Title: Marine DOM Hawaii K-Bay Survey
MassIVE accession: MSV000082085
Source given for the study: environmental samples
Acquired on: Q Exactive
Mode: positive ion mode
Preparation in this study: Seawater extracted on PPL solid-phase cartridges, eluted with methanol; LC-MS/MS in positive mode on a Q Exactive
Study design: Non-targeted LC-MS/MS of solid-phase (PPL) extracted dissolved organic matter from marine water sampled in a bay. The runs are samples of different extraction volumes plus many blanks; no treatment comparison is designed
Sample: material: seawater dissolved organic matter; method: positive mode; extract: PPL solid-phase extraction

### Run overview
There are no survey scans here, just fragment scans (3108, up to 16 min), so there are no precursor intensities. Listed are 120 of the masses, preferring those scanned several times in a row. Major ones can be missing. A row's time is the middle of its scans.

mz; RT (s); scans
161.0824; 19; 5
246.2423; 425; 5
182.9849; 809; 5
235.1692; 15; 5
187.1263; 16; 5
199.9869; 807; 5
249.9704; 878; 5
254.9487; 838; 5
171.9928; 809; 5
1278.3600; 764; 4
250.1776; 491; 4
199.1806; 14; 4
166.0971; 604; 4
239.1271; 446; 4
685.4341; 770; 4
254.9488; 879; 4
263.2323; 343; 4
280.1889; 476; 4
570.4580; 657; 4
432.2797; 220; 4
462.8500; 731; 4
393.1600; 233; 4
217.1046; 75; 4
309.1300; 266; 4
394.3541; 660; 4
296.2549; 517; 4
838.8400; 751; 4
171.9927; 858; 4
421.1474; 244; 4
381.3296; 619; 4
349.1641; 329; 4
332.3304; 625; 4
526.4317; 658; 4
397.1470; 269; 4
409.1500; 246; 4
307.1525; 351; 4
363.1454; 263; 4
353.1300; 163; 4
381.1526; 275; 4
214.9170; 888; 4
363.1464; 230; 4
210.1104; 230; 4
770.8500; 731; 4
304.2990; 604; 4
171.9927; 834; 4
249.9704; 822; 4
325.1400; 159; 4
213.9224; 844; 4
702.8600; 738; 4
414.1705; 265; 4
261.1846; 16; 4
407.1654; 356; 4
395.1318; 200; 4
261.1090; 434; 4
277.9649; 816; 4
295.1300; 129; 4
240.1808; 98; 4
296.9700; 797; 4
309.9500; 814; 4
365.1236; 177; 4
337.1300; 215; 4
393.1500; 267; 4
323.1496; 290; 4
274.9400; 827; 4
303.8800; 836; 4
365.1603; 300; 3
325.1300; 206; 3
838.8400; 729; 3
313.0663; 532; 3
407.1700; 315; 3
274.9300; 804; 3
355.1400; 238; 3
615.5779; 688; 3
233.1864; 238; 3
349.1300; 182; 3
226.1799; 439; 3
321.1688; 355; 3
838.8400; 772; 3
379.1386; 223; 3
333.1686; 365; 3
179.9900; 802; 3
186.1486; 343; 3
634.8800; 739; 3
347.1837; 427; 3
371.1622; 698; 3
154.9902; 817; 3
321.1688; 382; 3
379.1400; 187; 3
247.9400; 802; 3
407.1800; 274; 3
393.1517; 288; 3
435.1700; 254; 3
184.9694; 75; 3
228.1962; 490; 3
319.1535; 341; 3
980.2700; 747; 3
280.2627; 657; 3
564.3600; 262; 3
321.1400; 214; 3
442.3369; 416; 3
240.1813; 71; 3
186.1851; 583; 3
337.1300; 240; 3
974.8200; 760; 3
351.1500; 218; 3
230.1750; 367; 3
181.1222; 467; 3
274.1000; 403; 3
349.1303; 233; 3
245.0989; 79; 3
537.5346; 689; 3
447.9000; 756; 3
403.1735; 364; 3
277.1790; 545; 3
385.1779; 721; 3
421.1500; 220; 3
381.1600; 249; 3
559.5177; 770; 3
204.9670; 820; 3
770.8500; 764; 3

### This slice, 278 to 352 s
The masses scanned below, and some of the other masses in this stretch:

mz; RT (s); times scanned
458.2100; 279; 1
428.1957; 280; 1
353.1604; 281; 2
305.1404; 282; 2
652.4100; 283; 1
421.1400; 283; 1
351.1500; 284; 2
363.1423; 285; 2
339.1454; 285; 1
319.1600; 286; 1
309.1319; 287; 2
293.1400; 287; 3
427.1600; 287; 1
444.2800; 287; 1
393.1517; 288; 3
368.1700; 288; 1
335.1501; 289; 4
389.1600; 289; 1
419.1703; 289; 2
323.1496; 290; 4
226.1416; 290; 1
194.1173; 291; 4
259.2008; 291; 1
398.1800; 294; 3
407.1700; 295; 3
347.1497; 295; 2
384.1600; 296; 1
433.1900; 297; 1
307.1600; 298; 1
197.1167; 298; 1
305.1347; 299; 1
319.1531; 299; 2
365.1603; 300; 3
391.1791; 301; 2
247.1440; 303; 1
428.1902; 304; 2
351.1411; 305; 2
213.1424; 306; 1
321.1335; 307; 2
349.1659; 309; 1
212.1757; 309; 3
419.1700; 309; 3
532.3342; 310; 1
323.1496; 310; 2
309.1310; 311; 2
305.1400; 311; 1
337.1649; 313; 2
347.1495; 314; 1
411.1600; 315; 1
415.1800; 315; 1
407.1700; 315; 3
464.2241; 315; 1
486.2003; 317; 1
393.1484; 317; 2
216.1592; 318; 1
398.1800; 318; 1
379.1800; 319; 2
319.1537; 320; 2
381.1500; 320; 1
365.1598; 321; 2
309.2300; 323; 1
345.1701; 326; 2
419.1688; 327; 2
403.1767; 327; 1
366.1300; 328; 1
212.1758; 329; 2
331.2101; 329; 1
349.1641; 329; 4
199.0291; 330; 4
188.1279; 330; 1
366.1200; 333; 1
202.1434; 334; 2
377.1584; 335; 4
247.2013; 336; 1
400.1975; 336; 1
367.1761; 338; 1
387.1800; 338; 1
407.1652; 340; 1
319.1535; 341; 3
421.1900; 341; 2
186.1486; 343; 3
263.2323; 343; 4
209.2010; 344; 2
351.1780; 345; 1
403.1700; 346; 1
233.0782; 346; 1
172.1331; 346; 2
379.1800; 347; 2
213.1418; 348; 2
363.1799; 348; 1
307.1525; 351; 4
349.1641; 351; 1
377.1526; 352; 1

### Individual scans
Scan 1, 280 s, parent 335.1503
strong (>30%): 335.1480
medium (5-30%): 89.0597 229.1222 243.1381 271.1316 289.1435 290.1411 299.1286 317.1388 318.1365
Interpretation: C18H23O6+; most likely C18H22O6 as [M+H]+. No structure assigned. A better scan would help confirm this.
Annotated peaks:
- m/z 335.1480 precursor
- m/z 317.1388 C18H21O5+ loss of H2O
- m/z 299.1286 C18H19O4+ loss of 2 H2O
- m/z 289.1435 C17H21O4+ loss of CH2O2
- m/z 271.1316 C17H19O3+ loss of CH2O2 + H2O
- m/z 243.1381 C16H19O2+ loss of C2H4O4
- m/z 229.1222 C15H17O2+
- m/z 89.0597 C4H9O2+

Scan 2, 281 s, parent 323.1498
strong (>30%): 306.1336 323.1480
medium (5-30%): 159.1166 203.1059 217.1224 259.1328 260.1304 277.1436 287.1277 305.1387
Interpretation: Probably not a sample metabolite as such: calcium adduct ion, CaC14H28O4Na+.

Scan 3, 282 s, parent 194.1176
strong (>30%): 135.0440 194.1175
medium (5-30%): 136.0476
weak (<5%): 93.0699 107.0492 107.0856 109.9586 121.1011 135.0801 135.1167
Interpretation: Ion formula C11H16NO2+; adduct and structure open.
Annotated peaks:
- m/z 194.1175 precursor
- m/z 135.1167 C10H15+ loss of CHNO2
- m/z 135.0440 C8H7O2+ loss of C3H9N
- m/z 107.0856 C8H11+ loss of C3H5NO2
- m/z 107.0492 C7H7O+ loss of C4H9NO

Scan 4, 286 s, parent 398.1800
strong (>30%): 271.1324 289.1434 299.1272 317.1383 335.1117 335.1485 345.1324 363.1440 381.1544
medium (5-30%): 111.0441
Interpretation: C19H28NO8+; most likely C19H24O8 as [M+NH4]+. No structure assigned.
Annotated peaks:
- m/z 381.1544 C19H25O8+ loss of NH3
- m/z 363.1440 C19H23O7+ loss of H2O + NH3
- m/z 345.1324 C19H21O6+ loss of 2 H2O + NH3
- m/z 335.1485 C18H23O6+ loss of CH5NO2
- m/z 335.1117 C17H19O7+
- m/z 317.1383 C18H21O5+
- m/z 299.1272 C18H19O4+
- m/z 289.1434 C17H21O4+
- m/z 271.1324 C17H19O3+
- m/z 111.0441 C6H7O2+

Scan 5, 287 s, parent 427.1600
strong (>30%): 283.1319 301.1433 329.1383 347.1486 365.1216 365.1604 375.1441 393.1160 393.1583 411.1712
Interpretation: C20H27O10+; most likely C20H26O10 as [M+H]+. No structure assigned.
Annotated peaks:
- m/z 393.1160 C19H21O9+
- m/z 365.1604 C19H25O7+ loss of CH2O3
- m/z 365.1216 C18H21O8+ loss of C2H6O2
- m/z 347.1486 C19H23O6+ loss of CH4O4
- m/z 329.1383 C19H21O5+
- m/z 301.1433 C18H21O4+
- m/z 283.1319 C18H19O3+

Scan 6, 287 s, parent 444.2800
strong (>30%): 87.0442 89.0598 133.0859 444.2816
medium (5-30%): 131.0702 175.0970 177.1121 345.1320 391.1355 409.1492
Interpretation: C19H42NO10+; most likely C19H38O10 as [M+NH4]+. No structure assigned.
Annotated peaks:
- m/z 444.2816 precursor
- m/z 177.1121 C8H17O4+
- m/z 175.0970 C8H15O4+
- m/z 133.0859 C6H13O3+
- m/z 131.0702 C6H11O3+
- m/z 89.0598 C4H9O2+
- m/z 87.0442 C4H7O2+

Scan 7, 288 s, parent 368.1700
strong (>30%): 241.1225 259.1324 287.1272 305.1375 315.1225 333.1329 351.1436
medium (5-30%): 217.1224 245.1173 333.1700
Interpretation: C18H26NO7+; most likely C18H22O7 as [M+NH4]+. No structure assigned.
Annotated peaks:
- m/z 351.1436 C18H23O7+ loss of NH3
- m/z 333.1329 C18H21O6+ loss of H2O + NH3
- m/z 315.1225 C18H19O5+ loss of 2 H2O + NH3
- m/z 305.1375 C17H21O5+ loss of CH5NO2
- m/z 287.1272 C17H19O4+
- m/z 259.1324 C16H19O3+
- m/z 245.1173 C15H17O3+
- m/z 241.1225 C16H17O2+
- m/z 217.1224 C14H17O2+

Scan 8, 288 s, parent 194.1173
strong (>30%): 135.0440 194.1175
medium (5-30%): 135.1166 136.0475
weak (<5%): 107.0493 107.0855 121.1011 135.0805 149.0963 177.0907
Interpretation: Ion formula C11H16NO2+; adduct and structure open.
Annotated peaks:
- m/z 194.1175 precursor
- m/z 149.0963 C10H13O+ loss of CH3NO
- m/z 135.1166 C10H15+ loss of CHNO2
- m/z 135.0440 C8H7O2+ loss of C3H9N
- m/z 107.0855 C8H11+ loss of C3H5NO2
- m/z 107.0493 C7H7O+ loss of C4H9NO

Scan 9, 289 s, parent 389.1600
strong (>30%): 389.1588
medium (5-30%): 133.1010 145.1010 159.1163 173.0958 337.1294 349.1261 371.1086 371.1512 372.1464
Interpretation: Ion formula probably C21H25O7+.
Annotated peaks:
- m/z 389.1588 precursor
- m/z 371.1512 C21H23O6+ loss of H2O
- m/z 349.1261 C18H21O7+ loss of C3H4
- m/z 337.1294 C17H21O7+ loss of C4H4
- m/z 173.0958 C12H13O+
- m/z 159.1163 C12H15+
- m/z 145.1010 C11H13+
- m/z 133.1010 C10H13+

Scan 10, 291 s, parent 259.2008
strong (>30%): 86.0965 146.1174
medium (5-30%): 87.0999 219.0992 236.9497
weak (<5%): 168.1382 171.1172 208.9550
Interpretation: C13H27N2O3+; most likely C13H26N2O3 as [M+H]+. No structure assigned. Class: Carboxylic acids and derivatives.
Annotated peaks:
- m/z 168.1382 C10H18NO+ loss of C3H9NO2
- m/z 146.1174 C7H16NO2+
- m/z 86.0965 C5H12N+

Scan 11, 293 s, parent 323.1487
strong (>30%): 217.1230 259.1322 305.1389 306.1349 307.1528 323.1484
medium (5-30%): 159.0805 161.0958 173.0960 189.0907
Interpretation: C17H23O6+; most likely C17H22O6 as [M+H]+. No structure assigned.
Annotated peaks:
- m/z 323.1484 precursor
- m/z 305.1389 C17H21O5+ loss of H2O
- m/z 259.1322 C16H19O3+ loss of CH2O2 + H2O
- m/z 217.1230 C14H17O2+
- m/z 189.0907 C12H13O2+
- m/z 173.0960 C12H13O+
- m/z 161.0958 C11H13O+
- m/z 159.0805 C11H11O+

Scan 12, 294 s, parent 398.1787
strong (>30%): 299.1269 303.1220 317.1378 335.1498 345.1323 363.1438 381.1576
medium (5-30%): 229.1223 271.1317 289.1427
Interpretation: C19H28NO8+; most likely C19H24O8 as [M+NH4]+. No structure assigned.
Annotated peaks:
- m/z 363.1438 C19H23O7+ loss of H2O + NH3
- m/z 345.1323 C19H21O6+ loss of 2 H2O + NH3
- m/z 335.1498 C18H23O6+ loss of CH5NO2
- m/z 317.1378 C18H21O5+
- m/z 303.1220 C17H19O5+
- m/z 299.1269 C18H19O4+
- m/z 289.1427 C17H21O4+
- m/z 271.1317 C17H19O3+
- m/z 229.1223 C15H17O2+

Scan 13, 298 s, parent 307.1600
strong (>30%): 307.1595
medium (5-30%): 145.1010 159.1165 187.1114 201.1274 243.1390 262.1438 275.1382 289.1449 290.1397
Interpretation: Not annotated.

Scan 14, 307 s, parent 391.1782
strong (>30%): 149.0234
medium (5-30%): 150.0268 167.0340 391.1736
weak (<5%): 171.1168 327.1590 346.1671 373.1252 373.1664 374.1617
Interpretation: Ion formula probably C21H27O7+.
Annotated peaks:
- m/z 391.1736 precursor
- m/z 373.1664 C21H25O6+ loss of H2O
- m/z 167.0340 C8H7O4+
- m/z 149.0234 C8H5O3+

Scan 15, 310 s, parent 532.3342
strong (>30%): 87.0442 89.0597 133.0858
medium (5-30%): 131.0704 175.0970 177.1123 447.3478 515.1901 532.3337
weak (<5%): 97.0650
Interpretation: C23H50NO12+; most likely C23H46O12 as [M+NH4]+. No structure assigned.
Structure candidates for C23H46O12 [M+NH4]+, most likely first:
- CCOC(=O)CCOCCOCCOCCOCCOCCOCCOCCOCCOCCO (12%)
- OCCOCCOCCOCCOCCOCCOCCOCCOCCOCCOCC1CO1 (9%)
- COCCOCCOCCOCCOCCOCCOCCOCCOCCOCCC(=O)OC (4%)
- other (75%)
Annotated peaks:
- m/z 532.3337 precursor
- m/z 177.1123 C8H17O4+
- m/z 175.0970 C8H15O4+
- m/z 133.0858 C6H13O3+
- m/z 131.0704 C6H11O3+
- m/z 97.0650 C6H9O+
- m/z 89.0597 C4H9O2+
- m/z 87.0442 C4H7O2+

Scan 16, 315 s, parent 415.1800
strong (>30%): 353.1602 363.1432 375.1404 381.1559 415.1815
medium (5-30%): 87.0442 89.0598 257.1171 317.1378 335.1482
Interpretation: Low-mass fragments fit 89.0598 C4H9O2+, 87.0442 C4H7O2+.

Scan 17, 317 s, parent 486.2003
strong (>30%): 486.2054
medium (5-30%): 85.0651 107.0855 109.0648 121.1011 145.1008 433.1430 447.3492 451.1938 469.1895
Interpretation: Low-mass fragments fit 145.1008 C11H13+, 121.1011 C9H13+, 107.0855 C8H11+.

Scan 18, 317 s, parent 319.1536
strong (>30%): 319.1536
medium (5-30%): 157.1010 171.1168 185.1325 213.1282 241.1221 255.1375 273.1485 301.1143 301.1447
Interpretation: Ion formula C18H23O5+; adduct and structure open.
Annotated peaks:
- m/z 319.1536 precursor
- m/z 301.1447 C18H21O4+ loss of H2O
- m/z 273.1485 C17H21O3+ loss of CH2O2
- m/z 255.1375 C17H19O2+ loss of CH2O2 + H2O
- m/z 241.1221 C16H17O2+ loss of C2H6O3
- m/z 213.1282 C15H17O+
- m/z 185.1325 C14H17+
- m/z 171.1168 C13H15+
- m/z 157.1010 C12H13+

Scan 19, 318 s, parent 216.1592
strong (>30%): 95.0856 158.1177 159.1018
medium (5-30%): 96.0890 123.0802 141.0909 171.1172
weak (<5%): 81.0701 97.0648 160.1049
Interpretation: Ion formula C11H22NO3+; adduct and structure open.
Annotated peaks:
- m/z 159.1018 C8H15O3+ loss of C3H7N
- m/z 158.1177 C8H16NO2+ loss of C3H6O
- m/z 141.0909 C8H13O2+ loss of C3H9NO
- m/z 123.0802 C8H11O+
- m/z 97.0648 C6H9O+
- m/z 95.0856 C7H11+
- m/z 81.0701 C6H9+

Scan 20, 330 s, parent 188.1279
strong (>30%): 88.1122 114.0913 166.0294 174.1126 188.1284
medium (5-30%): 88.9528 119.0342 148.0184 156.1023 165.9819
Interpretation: C9H18NO3+; most likely C9H17NO3 as [M+H]+. No structure assigned.
Annotated peaks:
- m/z 188.1284 precursor
- m/z 174.1126 C8H16NO3+ loss of CH2
- m/z 156.1023 C8H14NO2+ loss of CH4O
- m/z 114.0913 C6H12NO+ loss of C3H6O2
- m/z 88.1122 C5H14N+

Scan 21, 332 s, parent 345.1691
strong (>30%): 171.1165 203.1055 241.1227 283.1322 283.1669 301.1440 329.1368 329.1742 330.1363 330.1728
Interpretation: Ion formula C20H25O5+; adduct and structure open.
Annotated peaks:
- m/z 329.1368 C19H21O5+ loss of CH4
- m/z 301.1440 C18H21O4+ loss of C2H4O
- m/z 283.1322 C18H19O3+ loss of C2H6O2
- m/z 241.1227 C16H17O2+
- m/z 203.1055 C13H15O2+
- m/z 171.1165 C13H15+

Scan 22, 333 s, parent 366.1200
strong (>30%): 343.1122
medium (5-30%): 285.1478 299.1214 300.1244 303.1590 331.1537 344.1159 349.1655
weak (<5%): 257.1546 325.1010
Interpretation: Reads as metal adduct ion.

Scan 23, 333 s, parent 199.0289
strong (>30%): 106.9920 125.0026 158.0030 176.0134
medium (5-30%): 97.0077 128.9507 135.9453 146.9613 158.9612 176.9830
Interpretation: Reads as inorganic or metal-containing ion. A better scan would help confirm this.

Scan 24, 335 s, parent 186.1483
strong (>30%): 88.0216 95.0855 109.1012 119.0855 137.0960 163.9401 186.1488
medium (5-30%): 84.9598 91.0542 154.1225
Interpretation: C10H20NO2+; most likely C10H19NO2 as [M+H]+. No structure assigned.
Structure candidates for C10H19NO2 [M+H]+, most likely first:
- methyl 2-[1-(aminomethyl)cyclohexyl]acetate, COC(=O)CC1(CN)CCCCC1 (47%)
- other (53%)
Annotated peaks:
- m/z 186.1488 precursor
- m/z 154.1225 C9H16NO+ loss of CH4O
- m/z 137.0960 C9H13O+
- m/z 119.0855 C9H11+
- m/z 109.1012 C8H13+ loss of C2H7NO2
- m/z 95.0855 C7H11+ loss of C3H9NO2
- m/z 91.0542 C7H7+

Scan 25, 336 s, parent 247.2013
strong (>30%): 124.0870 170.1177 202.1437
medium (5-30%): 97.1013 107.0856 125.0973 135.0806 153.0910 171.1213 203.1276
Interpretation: Ion formula probably C12H27N2O3+.
Annotated peaks:
- m/z 202.1437 C10H20NO3+ loss of C2H7N
- m/z 170.1177 C9H16NO2+
- m/z 135.0806 C9H11O+
- m/z 107.0856 C8H11+
- m/z 97.1013 C7H13+

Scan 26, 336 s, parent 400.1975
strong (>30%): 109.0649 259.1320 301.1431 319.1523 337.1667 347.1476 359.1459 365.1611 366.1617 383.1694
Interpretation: Ion formula probably C19H30NO8+. A better scan would help confirm this.
Annotated peaks:
- m/z 383.1694 C19H27O8+ loss of NH3
- m/z 365.1611 C19H25O7+ loss of H2O + NH3
- m/z 347.1476 C19H23O6+ loss of 2 H2O + NH3
- m/z 337.1667 C18H25O6+ loss of CH5NO2
- m/z 319.1523 C18H23O5+
- m/z 301.1431 C18H21O4+
- m/z 259.1320 C16H19O3+
- m/z 109.0649 C7H9O+

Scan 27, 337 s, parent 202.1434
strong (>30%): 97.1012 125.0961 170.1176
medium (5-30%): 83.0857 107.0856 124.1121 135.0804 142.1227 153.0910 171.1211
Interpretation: C10H20NO3+; most likely C10H19NO3 as [M+H]+. No structure assigned. Class: Fatty Acyls.
Structure candidates for C10H19NO3 [M+H]+, most likely first:
- methyl 9-amino-9-oxononanoate, COC(=O)CCCCCCCC(N)=O (42%)
- 10-amino-10-oxodecanoic acid, NC(=O)CCCCCCCCC(=O)O (3%)
- 8-amino-3,6-dimethyl-8-oxooctanoic acid, CC(CCC(C)CC(=O)O)CC(N)=O (3%)
- other (52%)
Annotated peaks:
- m/z 170.1176 C9H16NO2+ loss of CH4O
- m/z 153.0910 C9H13O2+
- m/z 142.1227 C8H16NO+ loss of C2H4O2
- m/z 135.0804 C9H11O+
- m/z 125.0961 C8H13O+ loss of C2H7NO2
- m/z 124.1121 C8H14N+ loss of C2H6O3
- m/z 107.0856 C8H11+
- m/z 97.1012 C7H13+
- m/z 83.0857 C6H11+

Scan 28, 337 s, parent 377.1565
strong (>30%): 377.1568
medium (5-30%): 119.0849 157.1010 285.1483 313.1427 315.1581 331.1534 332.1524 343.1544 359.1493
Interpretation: Reads as metal adduct ion.

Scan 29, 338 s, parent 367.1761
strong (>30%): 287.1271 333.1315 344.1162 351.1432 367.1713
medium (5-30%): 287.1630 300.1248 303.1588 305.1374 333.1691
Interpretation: Ion formula probably C19H27O7+. This ion alone may not settle the call.
Annotated peaks:
- m/z 367.1713 precursor
- m/z 351.1432 C18H23O7+ loss of CH4
- m/z 333.1315 C18H21O6+
- m/z 305.1374 C17H21O5+ loss of C2H6O2
- m/z 303.1588 C18H23O4+ loss of CH2O2 + H2O
- m/z 287.1630 C18H23O3+ loss of CH4O4
- m/z 287.1271 C17H19O4+

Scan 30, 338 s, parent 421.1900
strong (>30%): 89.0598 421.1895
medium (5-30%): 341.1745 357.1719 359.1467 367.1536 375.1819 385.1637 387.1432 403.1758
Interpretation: Low-mass fragments fit 89.0598 C4H9O2+.

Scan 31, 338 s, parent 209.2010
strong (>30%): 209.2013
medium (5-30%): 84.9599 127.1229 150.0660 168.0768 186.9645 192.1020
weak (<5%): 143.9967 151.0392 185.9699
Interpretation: Ion formula probably C13H25N2+.

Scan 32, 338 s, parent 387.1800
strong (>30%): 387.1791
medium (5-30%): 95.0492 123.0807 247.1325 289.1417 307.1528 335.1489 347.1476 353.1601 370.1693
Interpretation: Ion formula probably C22H27O6+. A better scan would help confirm this.
Annotated peaks:
- m/z 387.1791 precursor
- m/z 347.1476 C19H23O6+ loss of C3H4
- m/z 335.1489 C18H23O6+ loss of C4H4
- m/z 307.1528 C17H23O5+ loss of C5H4O
- m/z 289.1417 C17H21O4+ loss of C5H6O2
- m/z 247.1325 C15H19O3+
- m/z 123.0807 C8H11O+
- m/z 95.0492 C6H7O+

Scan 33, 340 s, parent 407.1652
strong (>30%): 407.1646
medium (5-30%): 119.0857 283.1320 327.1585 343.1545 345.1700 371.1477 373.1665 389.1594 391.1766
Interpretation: Ion formula probably C19H28NaO8+. A better scan would help confirm this.
Annotated peaks:
- m/z 407.1646 precursor
- m/z 389.1594 C19H26NaO7+ loss of H2O
- m/z 327.1585 C18H24NaO4+ loss of CH4O4
- m/z 119.0857 C9H11+

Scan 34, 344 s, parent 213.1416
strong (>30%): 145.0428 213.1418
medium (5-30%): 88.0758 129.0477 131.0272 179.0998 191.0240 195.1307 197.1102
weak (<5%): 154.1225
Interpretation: Mass differences fit H2O to 195.1307.

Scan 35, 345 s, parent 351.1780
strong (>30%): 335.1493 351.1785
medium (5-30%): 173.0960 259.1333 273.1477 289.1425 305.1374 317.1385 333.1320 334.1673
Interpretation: C19H27O6+; most likely C19H26O6 as [M+H]+. No structure assigned.
Annotated peaks:
- m/z 351.1785 precursor
- m/z 335.1493 C18H23O6+ loss of CH4
- m/z 317.1385 C18H21O5+
- m/z 305.1374 C17H21O5+ loss of C2H6O
- m/z 289.1425 C17H21O4+ loss of C2H6O2
- m/z 273.1477 C17H21O3+ loss of C2H6O3
- m/z 259.1333 C16H19O3+ loss of C3H8O3
- m/z 173.0960 C12H13O+

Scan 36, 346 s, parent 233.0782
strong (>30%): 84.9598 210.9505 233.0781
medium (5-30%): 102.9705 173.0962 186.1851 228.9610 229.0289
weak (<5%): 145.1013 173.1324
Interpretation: Ion formula probably C11H14NaO4+. A better scan would help confirm this. Much of the strong signal is not assigned to this ion.

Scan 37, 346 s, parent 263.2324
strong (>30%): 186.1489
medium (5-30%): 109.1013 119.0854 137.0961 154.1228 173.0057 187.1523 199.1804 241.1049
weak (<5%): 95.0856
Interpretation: Candidate ion formulas, none certain: C13H31N2O3+ 0.10.

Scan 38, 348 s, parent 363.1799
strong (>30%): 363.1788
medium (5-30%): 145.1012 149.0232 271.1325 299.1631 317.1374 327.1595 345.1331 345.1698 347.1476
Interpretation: C20H27O6+; most likely C20H26O6 as [M+H]+. No structure assigned.
Annotated peaks:
- m/z 363.1788 precursor
- m/z 347.1476 C19H23O6+ loss of CH4
- m/z 345.1698 C20H25O5+ loss of H2O
- m/z 327.1595 C20H23O4+ loss of 2 H2O
- m/z 317.1374 C18H21O5+ loss of C2H6O
- m/z 299.1631 C19H23O3+ loss of CH2O2 + H2O
- m/z 271.1325 C17H19O3+ loss of C3H8O3
- m/z 149.0232 C8H5O3+
- m/z 145.1012 C11H13+

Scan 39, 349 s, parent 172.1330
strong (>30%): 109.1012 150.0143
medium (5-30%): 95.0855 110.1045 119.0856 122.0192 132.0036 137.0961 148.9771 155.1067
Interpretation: C9H18NO2+; most likely C9H14O2 as [M+NH4]+. No structure assigned.
Annotated peaks:
- m/z 155.1067 C9H15O2+ loss of NH3
- m/z 137.0961 C9H13O+ loss of H2O + NH3
- m/z 119.0856 C9H11+ loss of 2 H2O + NH3
- m/z 109.1012 C8H13+ loss of CH5NO2
- m/z 95.0855 C7H11+ loss of C2H7NO2

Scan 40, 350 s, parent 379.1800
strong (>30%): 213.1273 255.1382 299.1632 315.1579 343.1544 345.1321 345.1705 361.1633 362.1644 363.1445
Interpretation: Unassigned.

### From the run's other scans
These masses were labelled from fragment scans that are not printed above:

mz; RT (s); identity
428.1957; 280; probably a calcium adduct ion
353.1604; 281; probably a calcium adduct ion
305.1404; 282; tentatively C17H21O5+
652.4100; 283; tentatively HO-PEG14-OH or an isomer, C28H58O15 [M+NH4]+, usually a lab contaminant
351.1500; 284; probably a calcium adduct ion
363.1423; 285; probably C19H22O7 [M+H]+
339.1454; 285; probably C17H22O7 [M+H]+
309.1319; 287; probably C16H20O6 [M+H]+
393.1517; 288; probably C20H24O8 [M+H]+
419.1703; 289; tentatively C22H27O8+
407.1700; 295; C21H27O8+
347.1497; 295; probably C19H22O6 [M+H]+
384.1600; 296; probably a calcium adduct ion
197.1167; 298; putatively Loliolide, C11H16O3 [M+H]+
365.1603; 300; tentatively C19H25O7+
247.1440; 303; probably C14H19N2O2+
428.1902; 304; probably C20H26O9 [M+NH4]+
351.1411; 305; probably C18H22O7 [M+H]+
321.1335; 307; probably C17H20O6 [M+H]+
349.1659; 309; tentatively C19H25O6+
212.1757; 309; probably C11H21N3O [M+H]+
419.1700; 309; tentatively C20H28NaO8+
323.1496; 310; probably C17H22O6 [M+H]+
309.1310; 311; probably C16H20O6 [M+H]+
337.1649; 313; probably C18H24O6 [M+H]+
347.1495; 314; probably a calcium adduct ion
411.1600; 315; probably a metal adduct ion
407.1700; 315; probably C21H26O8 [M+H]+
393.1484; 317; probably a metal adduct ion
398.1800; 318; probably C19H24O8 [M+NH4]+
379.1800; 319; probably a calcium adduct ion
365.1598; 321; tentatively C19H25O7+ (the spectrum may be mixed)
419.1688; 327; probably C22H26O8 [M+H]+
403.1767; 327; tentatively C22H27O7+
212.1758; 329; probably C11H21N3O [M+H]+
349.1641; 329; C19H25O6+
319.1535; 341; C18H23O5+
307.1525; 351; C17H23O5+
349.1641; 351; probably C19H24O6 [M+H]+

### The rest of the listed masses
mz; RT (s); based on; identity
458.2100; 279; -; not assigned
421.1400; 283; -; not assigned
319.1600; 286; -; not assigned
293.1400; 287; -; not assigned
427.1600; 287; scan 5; probably C20H26O10 [M+H]+
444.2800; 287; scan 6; probably C19H38O10 [M+NH4]+
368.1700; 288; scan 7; probably C18H22O7 [M+NH4]+
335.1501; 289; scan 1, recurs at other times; probably C18H22O6 [M+H]+ (perhaps background, or a peak's tail)
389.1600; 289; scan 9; tentatively C21H25O7+
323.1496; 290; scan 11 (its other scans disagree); probably C17H22O6 [M+H]+
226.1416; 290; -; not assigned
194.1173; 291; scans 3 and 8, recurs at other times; C11H16NO2+ (perhaps background, or a peak's tail)
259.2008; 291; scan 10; probably C13H26N2O3 [M+H]+
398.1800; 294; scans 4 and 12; probably C19H24O8 [M+NH4]+
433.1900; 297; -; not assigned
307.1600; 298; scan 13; not assigned
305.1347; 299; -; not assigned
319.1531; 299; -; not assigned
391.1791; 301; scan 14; tentatively C21H27O7+
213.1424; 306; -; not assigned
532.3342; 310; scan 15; probably C23H46O12 [M+NH4]+
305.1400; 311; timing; probably [M+H-H2O]+ of the molecule that gives 323.1496 (C17H22O6)
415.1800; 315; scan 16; not assigned
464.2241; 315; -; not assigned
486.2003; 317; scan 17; not assigned
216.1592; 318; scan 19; C11H22NO3+
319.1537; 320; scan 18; C18H23O5+
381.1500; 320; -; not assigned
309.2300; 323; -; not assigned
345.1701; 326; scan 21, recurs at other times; C20H25O5+ (perhaps background, or a peak's tail)
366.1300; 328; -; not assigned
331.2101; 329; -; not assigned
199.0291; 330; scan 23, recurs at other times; probably an inorganic or metal-containing ion (perhaps background, or a peak's tail)
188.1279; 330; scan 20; probably C9H17NO3 [M+H]+
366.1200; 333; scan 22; probably a metal adduct ion
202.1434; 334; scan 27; probably C10H19NO3 [M+H]+
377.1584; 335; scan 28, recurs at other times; probably a metal adduct ion (perhaps background, or a peak's tail)
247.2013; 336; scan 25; tentatively C12H27N2O3+
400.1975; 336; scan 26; tentatively C19H30NO8+
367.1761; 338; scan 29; tentatively C19H27O7+
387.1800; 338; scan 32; tentatively C22H27O6+
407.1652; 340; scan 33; tentatively C19H28NaO8+
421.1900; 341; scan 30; not assigned
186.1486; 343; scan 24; probably C10H19NO2 [M+H]+
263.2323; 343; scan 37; not assigned
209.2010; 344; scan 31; tentatively C13H25N2+
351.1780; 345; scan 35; probably C19H26O6 [M+H]+
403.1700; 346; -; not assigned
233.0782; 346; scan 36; tentatively C11H14NaO4+ (the spectrum may be mixed)
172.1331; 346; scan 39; probably C9H14O2 [M+NH4]+
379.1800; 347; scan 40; not assigned
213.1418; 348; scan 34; not assigned
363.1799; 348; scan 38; probably C20H26O6 [M+H]+
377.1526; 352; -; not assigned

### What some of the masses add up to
- At 310 s, 2 masses probably come from one molecule, C17H22O6: 323.1496 [M+H]+ and 305.1400 [M+H-H2O]+.